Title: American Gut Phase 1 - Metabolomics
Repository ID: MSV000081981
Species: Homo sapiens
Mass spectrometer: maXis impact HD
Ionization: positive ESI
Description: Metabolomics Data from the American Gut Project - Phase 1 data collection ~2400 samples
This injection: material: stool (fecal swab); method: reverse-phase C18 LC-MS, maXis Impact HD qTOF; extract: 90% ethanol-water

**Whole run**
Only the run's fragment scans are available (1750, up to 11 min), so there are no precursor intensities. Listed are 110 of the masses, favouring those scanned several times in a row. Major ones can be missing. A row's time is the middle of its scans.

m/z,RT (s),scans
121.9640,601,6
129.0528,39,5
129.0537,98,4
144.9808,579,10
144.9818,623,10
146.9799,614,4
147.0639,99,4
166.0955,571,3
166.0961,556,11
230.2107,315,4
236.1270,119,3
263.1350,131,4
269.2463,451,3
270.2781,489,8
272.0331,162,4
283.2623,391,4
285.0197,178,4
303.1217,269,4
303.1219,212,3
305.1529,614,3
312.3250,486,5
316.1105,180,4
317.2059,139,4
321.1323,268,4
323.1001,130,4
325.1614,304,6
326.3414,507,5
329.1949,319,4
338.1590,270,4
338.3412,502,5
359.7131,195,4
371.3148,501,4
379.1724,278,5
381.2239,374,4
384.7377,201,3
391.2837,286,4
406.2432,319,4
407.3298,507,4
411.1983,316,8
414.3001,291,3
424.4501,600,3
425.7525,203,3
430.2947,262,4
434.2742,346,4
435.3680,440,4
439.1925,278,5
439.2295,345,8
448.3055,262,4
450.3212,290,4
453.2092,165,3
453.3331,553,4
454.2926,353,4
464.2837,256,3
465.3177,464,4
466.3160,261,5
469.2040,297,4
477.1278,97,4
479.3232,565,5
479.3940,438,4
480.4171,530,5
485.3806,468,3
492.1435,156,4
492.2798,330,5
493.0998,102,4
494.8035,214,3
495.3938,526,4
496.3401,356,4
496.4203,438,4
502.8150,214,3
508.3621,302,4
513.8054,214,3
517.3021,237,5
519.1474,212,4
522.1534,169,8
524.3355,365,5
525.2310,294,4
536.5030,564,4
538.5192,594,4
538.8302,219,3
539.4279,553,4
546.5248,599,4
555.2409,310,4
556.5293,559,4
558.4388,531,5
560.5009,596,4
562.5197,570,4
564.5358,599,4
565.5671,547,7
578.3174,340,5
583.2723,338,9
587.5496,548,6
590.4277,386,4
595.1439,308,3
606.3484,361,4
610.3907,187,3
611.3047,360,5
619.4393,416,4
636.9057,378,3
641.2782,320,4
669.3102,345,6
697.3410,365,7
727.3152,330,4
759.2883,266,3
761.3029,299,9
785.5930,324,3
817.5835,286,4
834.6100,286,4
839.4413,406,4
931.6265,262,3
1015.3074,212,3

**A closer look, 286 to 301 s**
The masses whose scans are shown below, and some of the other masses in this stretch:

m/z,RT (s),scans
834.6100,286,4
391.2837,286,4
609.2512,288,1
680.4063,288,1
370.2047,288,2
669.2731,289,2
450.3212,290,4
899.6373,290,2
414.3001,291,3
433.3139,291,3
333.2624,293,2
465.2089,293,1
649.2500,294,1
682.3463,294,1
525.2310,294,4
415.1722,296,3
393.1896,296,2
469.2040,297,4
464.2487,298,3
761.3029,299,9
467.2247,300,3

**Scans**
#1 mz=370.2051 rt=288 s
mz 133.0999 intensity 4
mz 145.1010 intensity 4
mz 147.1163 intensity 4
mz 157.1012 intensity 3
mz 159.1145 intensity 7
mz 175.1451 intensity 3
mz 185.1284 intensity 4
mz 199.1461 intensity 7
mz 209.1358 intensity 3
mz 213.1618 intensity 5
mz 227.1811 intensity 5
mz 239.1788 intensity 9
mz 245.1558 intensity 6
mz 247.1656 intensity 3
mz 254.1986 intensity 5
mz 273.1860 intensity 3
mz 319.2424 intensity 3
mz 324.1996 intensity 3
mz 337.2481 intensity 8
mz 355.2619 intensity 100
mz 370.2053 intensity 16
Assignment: Tentative composition C19H32NO4S+. A better scan would help confirm this. Much of the strong signal is not assigned to this ion.

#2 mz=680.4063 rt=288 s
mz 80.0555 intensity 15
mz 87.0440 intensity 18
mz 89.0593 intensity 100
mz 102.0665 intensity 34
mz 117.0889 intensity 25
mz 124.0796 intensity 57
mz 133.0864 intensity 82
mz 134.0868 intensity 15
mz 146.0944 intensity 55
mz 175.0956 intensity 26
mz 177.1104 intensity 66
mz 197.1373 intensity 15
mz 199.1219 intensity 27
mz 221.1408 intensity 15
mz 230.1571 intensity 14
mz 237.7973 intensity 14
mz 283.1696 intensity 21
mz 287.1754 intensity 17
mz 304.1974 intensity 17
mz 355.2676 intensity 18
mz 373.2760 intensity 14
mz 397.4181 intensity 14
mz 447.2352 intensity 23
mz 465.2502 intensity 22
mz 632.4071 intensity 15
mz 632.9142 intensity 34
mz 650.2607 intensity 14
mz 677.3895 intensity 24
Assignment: Fragments with one fitting formula: 89.0593 C4H9O2+, 87.0440 C4H7O2+.

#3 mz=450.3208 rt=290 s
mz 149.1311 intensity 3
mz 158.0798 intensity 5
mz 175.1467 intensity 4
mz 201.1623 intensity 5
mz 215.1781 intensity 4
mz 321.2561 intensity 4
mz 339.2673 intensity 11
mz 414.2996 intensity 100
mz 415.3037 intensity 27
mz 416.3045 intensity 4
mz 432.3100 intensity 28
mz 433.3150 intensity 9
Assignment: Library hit: Glycoursodeoxycholic acid; C26H43NO5; [M+H]+; CC(CCC(=O)NCC(=O)O)C1CCC2C3C(O)CC4CC(O)CCC4(C)C3CCC12C.
Peak formulas, by exact mass: 158.0798 C7H12NO3+ (*C(C)CCC(=O)NCC(=O)O); 175.1467 C13H19+; 201.1623 C15H21+; 215.1781 C16H23+; 321.2561 C24H33+; 339.2673 C24H35O+; 414.2996 C26H40NO3+ (loss of 2 H2O); 432.3100 C26H42NO4+ (loss of H2O)

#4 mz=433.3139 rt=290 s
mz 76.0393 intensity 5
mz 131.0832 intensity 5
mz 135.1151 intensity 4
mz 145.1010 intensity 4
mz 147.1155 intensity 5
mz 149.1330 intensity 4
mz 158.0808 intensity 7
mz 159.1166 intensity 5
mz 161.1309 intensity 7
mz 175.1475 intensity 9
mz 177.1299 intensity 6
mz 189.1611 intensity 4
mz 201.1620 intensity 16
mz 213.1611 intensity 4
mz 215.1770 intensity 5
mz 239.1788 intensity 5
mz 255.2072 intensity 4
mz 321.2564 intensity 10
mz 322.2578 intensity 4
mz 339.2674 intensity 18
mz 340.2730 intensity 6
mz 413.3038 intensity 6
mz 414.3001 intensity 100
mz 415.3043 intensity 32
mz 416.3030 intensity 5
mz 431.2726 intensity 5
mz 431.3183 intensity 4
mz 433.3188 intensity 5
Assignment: Fragments with one fitting formula: 159.1166 C12H15+, 76.0393 C2H6NO2+.

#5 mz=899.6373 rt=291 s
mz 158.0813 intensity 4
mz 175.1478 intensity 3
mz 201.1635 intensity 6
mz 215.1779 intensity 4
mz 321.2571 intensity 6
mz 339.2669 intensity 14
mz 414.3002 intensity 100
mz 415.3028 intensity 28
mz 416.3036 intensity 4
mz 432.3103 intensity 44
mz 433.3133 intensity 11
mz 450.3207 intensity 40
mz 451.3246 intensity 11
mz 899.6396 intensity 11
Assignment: Comes out with scan 3, and together they fit one molecule, C26H43NO5, as [M+H]+ there and [2M+H]+ here. That would make the ion C52H87N2O10+.
Peak formulas, by exact mass: 201.1635 C15H21+; 321.2571 C24H33+; 339.2669 C24H35O+; 899.6396 precursor

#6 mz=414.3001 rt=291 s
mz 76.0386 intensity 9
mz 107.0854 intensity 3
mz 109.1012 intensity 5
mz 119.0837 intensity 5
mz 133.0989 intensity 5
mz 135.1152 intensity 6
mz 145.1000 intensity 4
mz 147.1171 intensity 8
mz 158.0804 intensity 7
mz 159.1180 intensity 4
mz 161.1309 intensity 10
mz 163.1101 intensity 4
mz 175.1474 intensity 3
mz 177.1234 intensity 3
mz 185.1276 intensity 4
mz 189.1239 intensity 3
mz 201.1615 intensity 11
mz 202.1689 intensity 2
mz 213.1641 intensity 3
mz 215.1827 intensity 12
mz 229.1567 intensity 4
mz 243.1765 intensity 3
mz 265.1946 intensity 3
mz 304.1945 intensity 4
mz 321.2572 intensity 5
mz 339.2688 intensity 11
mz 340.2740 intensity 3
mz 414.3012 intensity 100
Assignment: Tentative composition C26H40NO3+. Class: Steroids and steroid derivatives. Possibly formed in the source.
Peak formulas, by exact mass: 76.0386 C2H6NO2+; 107.0854 C8H11+; 109.1012 C8H13+; 119.0837 C9H11+; 133.0989 C10H13+; 135.1152 C10H15+; 145.1000 C11H13+; 147.1171 C11H15+; 158.0804 C7H12NO3+; 161.1309 C12H17+; 163.1101 C11H15O+; 175.1474 C13H19+; 201.1615 C15H21+; 213.1641 C16H21+; 229.1567 C16H21O+; 265.1946 C20H25+; 321.2572 C24H33+ (loss of C2H7NO3); 339.2688 C24H35O+ (loss of C2H5NO2); 414.3012 precursor

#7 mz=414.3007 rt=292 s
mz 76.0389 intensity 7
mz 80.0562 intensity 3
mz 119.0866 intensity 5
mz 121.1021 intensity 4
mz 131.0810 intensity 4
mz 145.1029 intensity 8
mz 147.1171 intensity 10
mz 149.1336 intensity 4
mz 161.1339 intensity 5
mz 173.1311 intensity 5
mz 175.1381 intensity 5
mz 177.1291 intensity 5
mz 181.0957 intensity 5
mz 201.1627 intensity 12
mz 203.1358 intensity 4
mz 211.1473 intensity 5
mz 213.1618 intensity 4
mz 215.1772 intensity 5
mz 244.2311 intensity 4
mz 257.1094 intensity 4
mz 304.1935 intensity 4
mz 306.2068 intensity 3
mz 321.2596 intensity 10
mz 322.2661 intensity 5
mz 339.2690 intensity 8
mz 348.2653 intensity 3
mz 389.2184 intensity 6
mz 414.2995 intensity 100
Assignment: Ion formula C26H40NO3+; adduct and structure open. Possibly formed in the source.

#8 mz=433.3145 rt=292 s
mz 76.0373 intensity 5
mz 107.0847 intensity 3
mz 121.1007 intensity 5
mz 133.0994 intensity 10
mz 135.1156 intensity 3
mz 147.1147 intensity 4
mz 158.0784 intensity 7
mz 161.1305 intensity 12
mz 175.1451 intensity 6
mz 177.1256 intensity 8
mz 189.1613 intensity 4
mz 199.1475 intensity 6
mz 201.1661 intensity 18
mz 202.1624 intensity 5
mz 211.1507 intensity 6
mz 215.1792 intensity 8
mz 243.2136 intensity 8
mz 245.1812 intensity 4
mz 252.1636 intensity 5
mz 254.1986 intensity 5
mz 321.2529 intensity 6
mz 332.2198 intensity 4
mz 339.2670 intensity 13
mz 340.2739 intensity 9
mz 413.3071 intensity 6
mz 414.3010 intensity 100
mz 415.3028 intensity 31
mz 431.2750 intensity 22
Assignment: Ion formula C23H45O7+; adduct and structure open. Possibly formed in the source.

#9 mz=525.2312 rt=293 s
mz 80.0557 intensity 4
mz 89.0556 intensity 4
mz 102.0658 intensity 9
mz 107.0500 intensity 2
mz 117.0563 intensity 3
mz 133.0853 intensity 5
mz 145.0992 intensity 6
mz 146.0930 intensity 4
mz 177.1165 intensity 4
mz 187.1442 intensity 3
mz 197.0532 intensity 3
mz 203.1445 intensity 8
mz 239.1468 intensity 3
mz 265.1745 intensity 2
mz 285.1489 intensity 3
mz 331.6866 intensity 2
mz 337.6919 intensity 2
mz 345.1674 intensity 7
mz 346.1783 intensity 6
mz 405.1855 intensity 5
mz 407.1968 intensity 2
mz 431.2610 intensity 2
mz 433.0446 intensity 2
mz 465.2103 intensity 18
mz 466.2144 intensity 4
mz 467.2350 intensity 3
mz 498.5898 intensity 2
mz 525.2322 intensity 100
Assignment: Tentative composition C24H38NaO11+. A better scan would help confirm this.
Peak formulas, by exact mass: 133.0853 C6H13O3+; 239.1468 C10H23O6+; 265.1745 C14H26NaO3+; 285.1489 C18H21O3+; 345.1674 C18H26NaO5+; 525.2322 precursor

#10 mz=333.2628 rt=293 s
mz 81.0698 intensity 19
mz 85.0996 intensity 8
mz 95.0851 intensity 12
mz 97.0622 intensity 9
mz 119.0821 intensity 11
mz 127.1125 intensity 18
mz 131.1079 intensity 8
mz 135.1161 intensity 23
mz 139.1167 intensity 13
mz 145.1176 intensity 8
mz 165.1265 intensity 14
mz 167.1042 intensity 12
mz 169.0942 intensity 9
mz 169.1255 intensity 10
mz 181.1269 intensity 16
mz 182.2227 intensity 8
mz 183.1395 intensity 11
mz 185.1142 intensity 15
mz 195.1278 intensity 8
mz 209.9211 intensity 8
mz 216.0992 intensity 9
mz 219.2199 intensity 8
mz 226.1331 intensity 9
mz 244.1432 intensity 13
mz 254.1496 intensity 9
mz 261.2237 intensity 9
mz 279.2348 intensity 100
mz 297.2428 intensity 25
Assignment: Tentative composition C18H37O5+. A better scan would help confirm this.

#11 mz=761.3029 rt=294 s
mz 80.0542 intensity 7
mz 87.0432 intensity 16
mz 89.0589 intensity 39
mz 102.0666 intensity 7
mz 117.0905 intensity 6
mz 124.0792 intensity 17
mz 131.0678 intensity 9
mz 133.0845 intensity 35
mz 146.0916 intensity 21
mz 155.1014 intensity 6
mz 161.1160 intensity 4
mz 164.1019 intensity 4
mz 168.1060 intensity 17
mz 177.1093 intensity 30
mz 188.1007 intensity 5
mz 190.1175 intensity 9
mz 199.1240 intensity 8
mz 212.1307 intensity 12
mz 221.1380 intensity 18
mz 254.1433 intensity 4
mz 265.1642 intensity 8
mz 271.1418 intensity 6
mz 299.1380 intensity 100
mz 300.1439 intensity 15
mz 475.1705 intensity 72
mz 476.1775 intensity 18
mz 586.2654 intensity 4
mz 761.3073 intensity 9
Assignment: Tentative composition C39H45N4O12+. A better scan would help confirm this.
Peak formulas, by exact mass: 87.0432 C4H7O2+; 89.0589 C4H9O2+; 117.0905 C6H13O2+; 133.0845 C6H13O3+; 146.0916 C5H12N3O2+; 188.1007 C7H14N3O3+; 190.1175 C7H16N3O3+; 271.1418 C16H19N2O2+; 299.1380 C17H19N2O3+; 476.1775 C26H26N3O6+
Structure candidates for C39H44N4O12 [M+H]+, most likely first: Bilirubin glucuronide, C=CC1=C(C)C(=Cc2[nH]c(Cc3[nH]c(C=C4NC(=O)C(C)=C4C=C)c(C)c3CCC(=O)O)c(CCC(=O)OC3OC(C(=O)O)C(O)C(O)C3O)c2C)NC1=O (13%); mono(glucosyluronic acid)bilirubin, C=CC1=C(C)C(=Cc2[nH]c(Cc3[nH]c(C=C4NC(=O)C(C)=C4C=C)c(C)c3CCC(=O)OC3OC(C(=O)O)C(O)C(O)C3O)c(CCC(=O)O)c2C)NC1=O (9%); C=CC1=C(C)C(=Cc2[nH]c(Cc3[nH]c(C=C4NC(=O)C(C)=C4C=C)c(C)c3CCC(=O)O)c(CCC(=O)OC3C(O)OC(C(=O)O)C(O)C3O)c2C)NC1=O (3%); not listed (75%)

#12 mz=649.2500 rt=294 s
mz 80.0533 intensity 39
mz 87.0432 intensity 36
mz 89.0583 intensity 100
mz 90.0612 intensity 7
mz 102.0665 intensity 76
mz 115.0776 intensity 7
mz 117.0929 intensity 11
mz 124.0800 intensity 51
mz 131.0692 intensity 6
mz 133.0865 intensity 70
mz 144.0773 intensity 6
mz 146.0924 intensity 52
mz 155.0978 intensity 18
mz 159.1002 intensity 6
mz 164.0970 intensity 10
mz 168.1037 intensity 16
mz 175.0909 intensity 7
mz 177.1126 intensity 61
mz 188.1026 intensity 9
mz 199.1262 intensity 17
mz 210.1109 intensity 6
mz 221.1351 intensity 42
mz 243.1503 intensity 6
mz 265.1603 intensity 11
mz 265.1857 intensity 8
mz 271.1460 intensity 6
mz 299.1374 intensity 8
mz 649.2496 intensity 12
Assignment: Tentative composition C36H38N2NaO8+. This spectrum alone may not be enough to confirm it.
Peak formulas, by exact mass: 87.0432 C4H7O2+; 131.0692 C6H11O3+; 144.0773 C8H11NNa+; 146.0924 C8H13NNa+; 159.1002 C8H15O3+; 188.1026 C10H15NNaO+; 210.1109 C11H16NO3+; 221.1351 C10H21O5+; 265.1857 C13H26N2NaO2+; 649.2496 precursor

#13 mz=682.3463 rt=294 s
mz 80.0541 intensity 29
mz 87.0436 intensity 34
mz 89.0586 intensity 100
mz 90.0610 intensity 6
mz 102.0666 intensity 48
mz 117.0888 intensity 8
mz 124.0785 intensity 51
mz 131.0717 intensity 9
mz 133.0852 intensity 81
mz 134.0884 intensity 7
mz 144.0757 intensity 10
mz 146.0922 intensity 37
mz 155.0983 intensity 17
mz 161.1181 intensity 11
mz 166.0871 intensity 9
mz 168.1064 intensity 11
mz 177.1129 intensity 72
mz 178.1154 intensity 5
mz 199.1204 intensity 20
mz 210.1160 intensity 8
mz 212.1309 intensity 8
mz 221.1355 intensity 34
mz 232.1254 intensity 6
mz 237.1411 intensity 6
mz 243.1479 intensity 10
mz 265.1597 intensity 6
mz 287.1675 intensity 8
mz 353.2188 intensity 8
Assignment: Fragments with one fitting formula: 89.0586 C4H9O2+, 87.0436 C4H7O2+.

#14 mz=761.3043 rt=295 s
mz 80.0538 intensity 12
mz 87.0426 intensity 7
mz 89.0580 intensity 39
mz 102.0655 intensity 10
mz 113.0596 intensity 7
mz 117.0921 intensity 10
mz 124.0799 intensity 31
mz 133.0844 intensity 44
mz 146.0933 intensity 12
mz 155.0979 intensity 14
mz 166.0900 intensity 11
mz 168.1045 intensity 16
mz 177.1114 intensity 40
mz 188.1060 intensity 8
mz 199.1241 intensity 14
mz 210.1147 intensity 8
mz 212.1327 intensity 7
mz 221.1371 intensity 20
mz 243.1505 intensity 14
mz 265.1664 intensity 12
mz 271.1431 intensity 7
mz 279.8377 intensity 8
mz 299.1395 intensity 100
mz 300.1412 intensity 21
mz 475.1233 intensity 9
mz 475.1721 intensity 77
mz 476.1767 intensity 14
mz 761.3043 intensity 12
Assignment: Tentative composition C39H45N4O12+. A better scan would help confirm this.
Peak formulas, by exact mass: 87.0426 C4H7O2+; 102.0655 C3H8N3O+; 113.0596 C6H9O2+; 133.0844 C6H13O3+; 188.1060 C12H14NO+; 271.1431 C16H19N2O2+; 761.3043 precursor
Structure candidates for C39H44N4O12 [M+H]+, most likely first: Bilirubin glucuronide, C=CC1=C(C)C(=Cc2[nH]c(Cc3[nH]c(C=C4NC(=O)C(C)=C4C=C)c(C)c3CCC(=O)O)c(CCC(=O)OC3OC(C(=O)O)C(O)C(O)C3O)c2C)NC1=O (13%); mono(glucosyluronic acid)bilirubin, C=CC1=C(C)C(=Cc2[nH]c(Cc3[nH]c(C=C4NC(=O)C(C)=C4C=C)c(C)c3CCC(=O)OC3OC(C(=O)O)C(O)C(O)C3O)c(CCC(=O)O)c2C)NC1=O (9%); C=CC1=C(C)C(=Cc2[nH]c(Cc3[nH]c(C=C4NC(=O)C(C)=C4C=C)c(C)c3CCC(=O)O)c(CCC(=O)OC3C(O)OC(C(=O)O)C(O)C3O)c2C)NC1=O (3%); not listed (75%)

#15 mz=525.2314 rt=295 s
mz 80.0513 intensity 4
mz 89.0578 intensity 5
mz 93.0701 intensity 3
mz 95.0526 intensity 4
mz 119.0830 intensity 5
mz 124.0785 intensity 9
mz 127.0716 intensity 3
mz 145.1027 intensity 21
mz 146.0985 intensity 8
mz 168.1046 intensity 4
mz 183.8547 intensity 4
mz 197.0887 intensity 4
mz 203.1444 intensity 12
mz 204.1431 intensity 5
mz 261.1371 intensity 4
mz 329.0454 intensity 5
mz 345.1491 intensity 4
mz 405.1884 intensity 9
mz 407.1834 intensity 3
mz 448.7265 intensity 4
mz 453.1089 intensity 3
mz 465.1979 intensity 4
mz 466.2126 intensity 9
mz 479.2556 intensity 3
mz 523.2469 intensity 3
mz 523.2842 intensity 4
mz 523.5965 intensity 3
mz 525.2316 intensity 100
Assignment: Tentative composition C24H38NaO11+. A better scan would help confirm this.

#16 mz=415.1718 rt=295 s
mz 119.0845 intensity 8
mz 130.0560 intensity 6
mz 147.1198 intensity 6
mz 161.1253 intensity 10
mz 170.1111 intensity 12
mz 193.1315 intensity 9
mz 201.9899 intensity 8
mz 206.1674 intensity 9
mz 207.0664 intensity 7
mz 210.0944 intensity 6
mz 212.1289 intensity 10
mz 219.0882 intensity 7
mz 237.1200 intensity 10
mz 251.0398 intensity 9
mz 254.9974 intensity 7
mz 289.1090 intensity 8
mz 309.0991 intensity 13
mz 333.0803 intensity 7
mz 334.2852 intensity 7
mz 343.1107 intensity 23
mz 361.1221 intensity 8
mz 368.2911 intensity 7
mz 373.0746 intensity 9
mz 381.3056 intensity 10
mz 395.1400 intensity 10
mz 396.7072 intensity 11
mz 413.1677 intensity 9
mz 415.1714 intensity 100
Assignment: Tentative composition C21H28NaO7+. Another ion of the same compound would help confirm this.

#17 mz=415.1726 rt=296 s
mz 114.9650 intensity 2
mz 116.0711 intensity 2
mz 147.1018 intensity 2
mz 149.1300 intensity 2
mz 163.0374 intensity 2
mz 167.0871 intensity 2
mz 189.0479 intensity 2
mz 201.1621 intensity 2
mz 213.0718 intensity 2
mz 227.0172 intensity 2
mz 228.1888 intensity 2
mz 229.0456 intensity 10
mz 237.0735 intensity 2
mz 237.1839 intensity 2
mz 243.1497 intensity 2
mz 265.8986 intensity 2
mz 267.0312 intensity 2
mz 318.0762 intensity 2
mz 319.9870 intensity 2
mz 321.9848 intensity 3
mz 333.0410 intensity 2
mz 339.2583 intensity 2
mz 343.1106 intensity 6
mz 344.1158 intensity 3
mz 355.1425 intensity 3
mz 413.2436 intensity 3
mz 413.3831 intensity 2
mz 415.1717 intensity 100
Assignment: Tentative composition C21H28NaO7+. Another ion of the same compound would help confirm this.

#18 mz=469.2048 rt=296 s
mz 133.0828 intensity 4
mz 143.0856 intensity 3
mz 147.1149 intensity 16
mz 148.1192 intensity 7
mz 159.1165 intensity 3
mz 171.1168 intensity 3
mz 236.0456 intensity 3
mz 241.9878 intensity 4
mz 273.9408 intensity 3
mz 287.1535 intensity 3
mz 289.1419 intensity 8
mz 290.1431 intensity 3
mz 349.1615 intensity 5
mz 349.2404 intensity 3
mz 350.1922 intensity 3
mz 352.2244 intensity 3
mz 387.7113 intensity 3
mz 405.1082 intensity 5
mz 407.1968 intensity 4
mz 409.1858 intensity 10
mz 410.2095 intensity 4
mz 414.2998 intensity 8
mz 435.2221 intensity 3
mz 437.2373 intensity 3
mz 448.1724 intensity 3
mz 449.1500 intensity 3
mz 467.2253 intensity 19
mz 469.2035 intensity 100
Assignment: Tentative composition C21H34NaO10+. A better scan would help confirm this.

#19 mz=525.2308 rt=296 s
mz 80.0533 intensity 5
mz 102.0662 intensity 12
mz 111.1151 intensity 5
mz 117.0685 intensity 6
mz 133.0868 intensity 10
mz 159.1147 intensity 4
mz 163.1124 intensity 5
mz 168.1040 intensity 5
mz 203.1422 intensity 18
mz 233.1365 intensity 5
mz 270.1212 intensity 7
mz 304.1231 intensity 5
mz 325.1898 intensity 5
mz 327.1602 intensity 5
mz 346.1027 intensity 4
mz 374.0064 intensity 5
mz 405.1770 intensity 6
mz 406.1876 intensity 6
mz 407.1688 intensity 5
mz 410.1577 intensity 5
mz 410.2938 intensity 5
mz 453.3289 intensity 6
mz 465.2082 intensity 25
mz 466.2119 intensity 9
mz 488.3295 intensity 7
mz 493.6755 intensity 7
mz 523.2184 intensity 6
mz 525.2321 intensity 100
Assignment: Tentative composition C24H38NaO11+. A better scan would help confirm this.
Peak formulas, by exact mass: 111.1151 C8H15+; 117.0685 C9H9+; 203.1422 C14H19O+; 233.1365 C11H21O5+; 327.1602 C13H27O9+; 407.1688 C21H27O8+; 525.2321 precursor

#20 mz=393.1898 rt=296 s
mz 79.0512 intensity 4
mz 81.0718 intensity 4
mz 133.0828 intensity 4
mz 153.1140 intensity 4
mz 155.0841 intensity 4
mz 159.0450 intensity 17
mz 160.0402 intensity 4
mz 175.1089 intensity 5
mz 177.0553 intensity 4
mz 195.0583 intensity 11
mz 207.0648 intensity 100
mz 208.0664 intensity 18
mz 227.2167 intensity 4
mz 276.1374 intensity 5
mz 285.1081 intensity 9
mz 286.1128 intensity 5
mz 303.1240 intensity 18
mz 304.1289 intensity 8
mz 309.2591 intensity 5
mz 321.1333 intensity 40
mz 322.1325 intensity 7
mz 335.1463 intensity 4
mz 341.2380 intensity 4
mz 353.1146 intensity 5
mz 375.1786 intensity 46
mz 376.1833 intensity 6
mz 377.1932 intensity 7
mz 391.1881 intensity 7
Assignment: Tentative composition C21H29O7+.
Peak formulas, by exact mass: 155.0841 C12H11+; 207.0648 C11H11O4+; 321.1333 C17H21O6+ (loss of C4H8O); 335.1463 C18H23O6+ (loss of C3H6O); 375.1786 C21H27O6+ (loss of H2O)
Structure candidates for C21H28O7 [M+H]+, most likely first: CCOC(=O)C(C)(C)C(O)C(C)=CCc1c(O)c2c(c(C)c1OC)COC2=O (21%); not listed (79%)

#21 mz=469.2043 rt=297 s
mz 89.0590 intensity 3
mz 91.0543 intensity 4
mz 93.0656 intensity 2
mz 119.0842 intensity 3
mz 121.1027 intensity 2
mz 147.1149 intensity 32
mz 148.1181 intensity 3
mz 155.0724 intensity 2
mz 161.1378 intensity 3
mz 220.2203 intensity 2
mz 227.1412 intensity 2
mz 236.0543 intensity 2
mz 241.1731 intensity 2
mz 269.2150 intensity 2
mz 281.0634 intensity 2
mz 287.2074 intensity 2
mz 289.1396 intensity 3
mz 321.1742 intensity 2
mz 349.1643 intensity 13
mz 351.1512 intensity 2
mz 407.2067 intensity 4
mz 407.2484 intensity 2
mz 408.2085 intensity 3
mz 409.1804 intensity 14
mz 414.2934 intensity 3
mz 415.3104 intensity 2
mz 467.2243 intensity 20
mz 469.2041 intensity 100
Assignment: Tentative composition C21H34NaO10+. A better scan would help confirm this.
Peak formulas, by exact mass: 89.0590 C4H9O2+; 91.0543 C7H7+; 119.0842 C9H11+; 147.1149 C11H15+; 227.1412 C16H19O+; 281.0634 C11H14NaO7+; 289.1396 C15H22NaO4+; 349.1643 C19H25O6+; 409.1804 C19H30NaO8+ (loss of C2H4O2); 469.2041 precursor

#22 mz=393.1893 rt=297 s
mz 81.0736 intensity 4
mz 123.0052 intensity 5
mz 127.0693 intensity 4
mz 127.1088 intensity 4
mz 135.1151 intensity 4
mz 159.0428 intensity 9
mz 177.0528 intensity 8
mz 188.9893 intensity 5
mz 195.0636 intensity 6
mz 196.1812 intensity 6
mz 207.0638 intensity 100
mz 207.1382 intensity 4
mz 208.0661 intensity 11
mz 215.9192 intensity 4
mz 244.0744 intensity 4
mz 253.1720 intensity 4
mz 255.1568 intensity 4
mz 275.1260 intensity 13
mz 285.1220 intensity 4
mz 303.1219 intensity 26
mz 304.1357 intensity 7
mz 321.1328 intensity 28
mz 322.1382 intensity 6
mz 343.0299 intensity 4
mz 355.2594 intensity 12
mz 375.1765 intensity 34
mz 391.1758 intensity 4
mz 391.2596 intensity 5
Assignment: Likely formula C21H28O7 ([M+H]+, ion C21H29O7+).
Peak formulas, by exact mass: 159.0428 C10H7O2+; 177.0528 C10H9O3+; 195.0636 C10H11O4+; 207.0638 C11H11O4+; 275.1260 C16H19O4+; 303.1219 C17H19O5+ (loss of C4H10O2); 321.1328 C17H21O6+ (loss of C4H8O); 375.1765 C21H27O6+ (loss of H2O)
Structure candidates for C21H28O7 [M+H]+, most likely first: CCOC(=O)C(C)(C)C(O)C(C)=CCc1c(O)c2c(c(C)c1OC)COC2=O (20%); not listed (80%)

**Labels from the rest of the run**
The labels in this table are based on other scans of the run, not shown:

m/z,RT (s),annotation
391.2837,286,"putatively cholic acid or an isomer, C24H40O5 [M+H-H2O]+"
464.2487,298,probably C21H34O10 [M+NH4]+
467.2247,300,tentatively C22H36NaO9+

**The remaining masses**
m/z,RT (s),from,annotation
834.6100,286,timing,probably [2M+NH4]+ of the molecule that gives 391.2837 (putatively cholic acid or an isomer)
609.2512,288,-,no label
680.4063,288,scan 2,no label
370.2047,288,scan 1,tentatively C19H32NO4S+ (the spectrum may be mixed)
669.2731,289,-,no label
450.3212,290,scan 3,"putatively Glycoursodeoxycholic acid, C26H43NO5 [M+H]+"
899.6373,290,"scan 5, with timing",probably [2M+H]+ of the molecule that gives 450.3212 (putatively Glycoursodeoxycholic acid)
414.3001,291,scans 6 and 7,tentatively C26H40NO3+
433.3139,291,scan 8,probably C23H45O7+
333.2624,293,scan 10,tentatively C18H37O5+
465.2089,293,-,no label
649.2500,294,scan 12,tentatively C36H38N2NaO8+
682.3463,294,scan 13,no label
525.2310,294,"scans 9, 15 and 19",tentatively C24H38NaO11+
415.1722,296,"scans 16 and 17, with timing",probably [M+Na]+ of the molecule that gives 393.1896 (C21H28O7)
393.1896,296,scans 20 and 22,probably C21H28O7 [M+H]+
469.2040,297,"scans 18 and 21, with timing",probably [M+Na]+ of the molecule that gives 464.2487 (C21H34O10)
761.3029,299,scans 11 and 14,tentatively C39H45N4O12+

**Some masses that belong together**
- At 286 s, 2 masses probably come from one molecule, putatively cholic acid or an isomer (C24H40O5): 391.2837 [M+H-H2O]+ and 834.6100 [2M+NH4]+.
- At 290 s, 2 masses probably come from one molecule, putatively Glycoursodeoxycholic acid (C26H43NO5): 450.3212 [M+H]+ and 899.6373 [2M+H]+.
- At 296 s, 2 masses probably come from one molecule, C21H28O7: 393.1896 [M+H]+ and 415.1722 [M+Na]+.
- At 298 s, 2 masses probably come from one molecule, C21H34O10: 464.2487 [M+NH4]+ and 469.2040 [M+Na]+.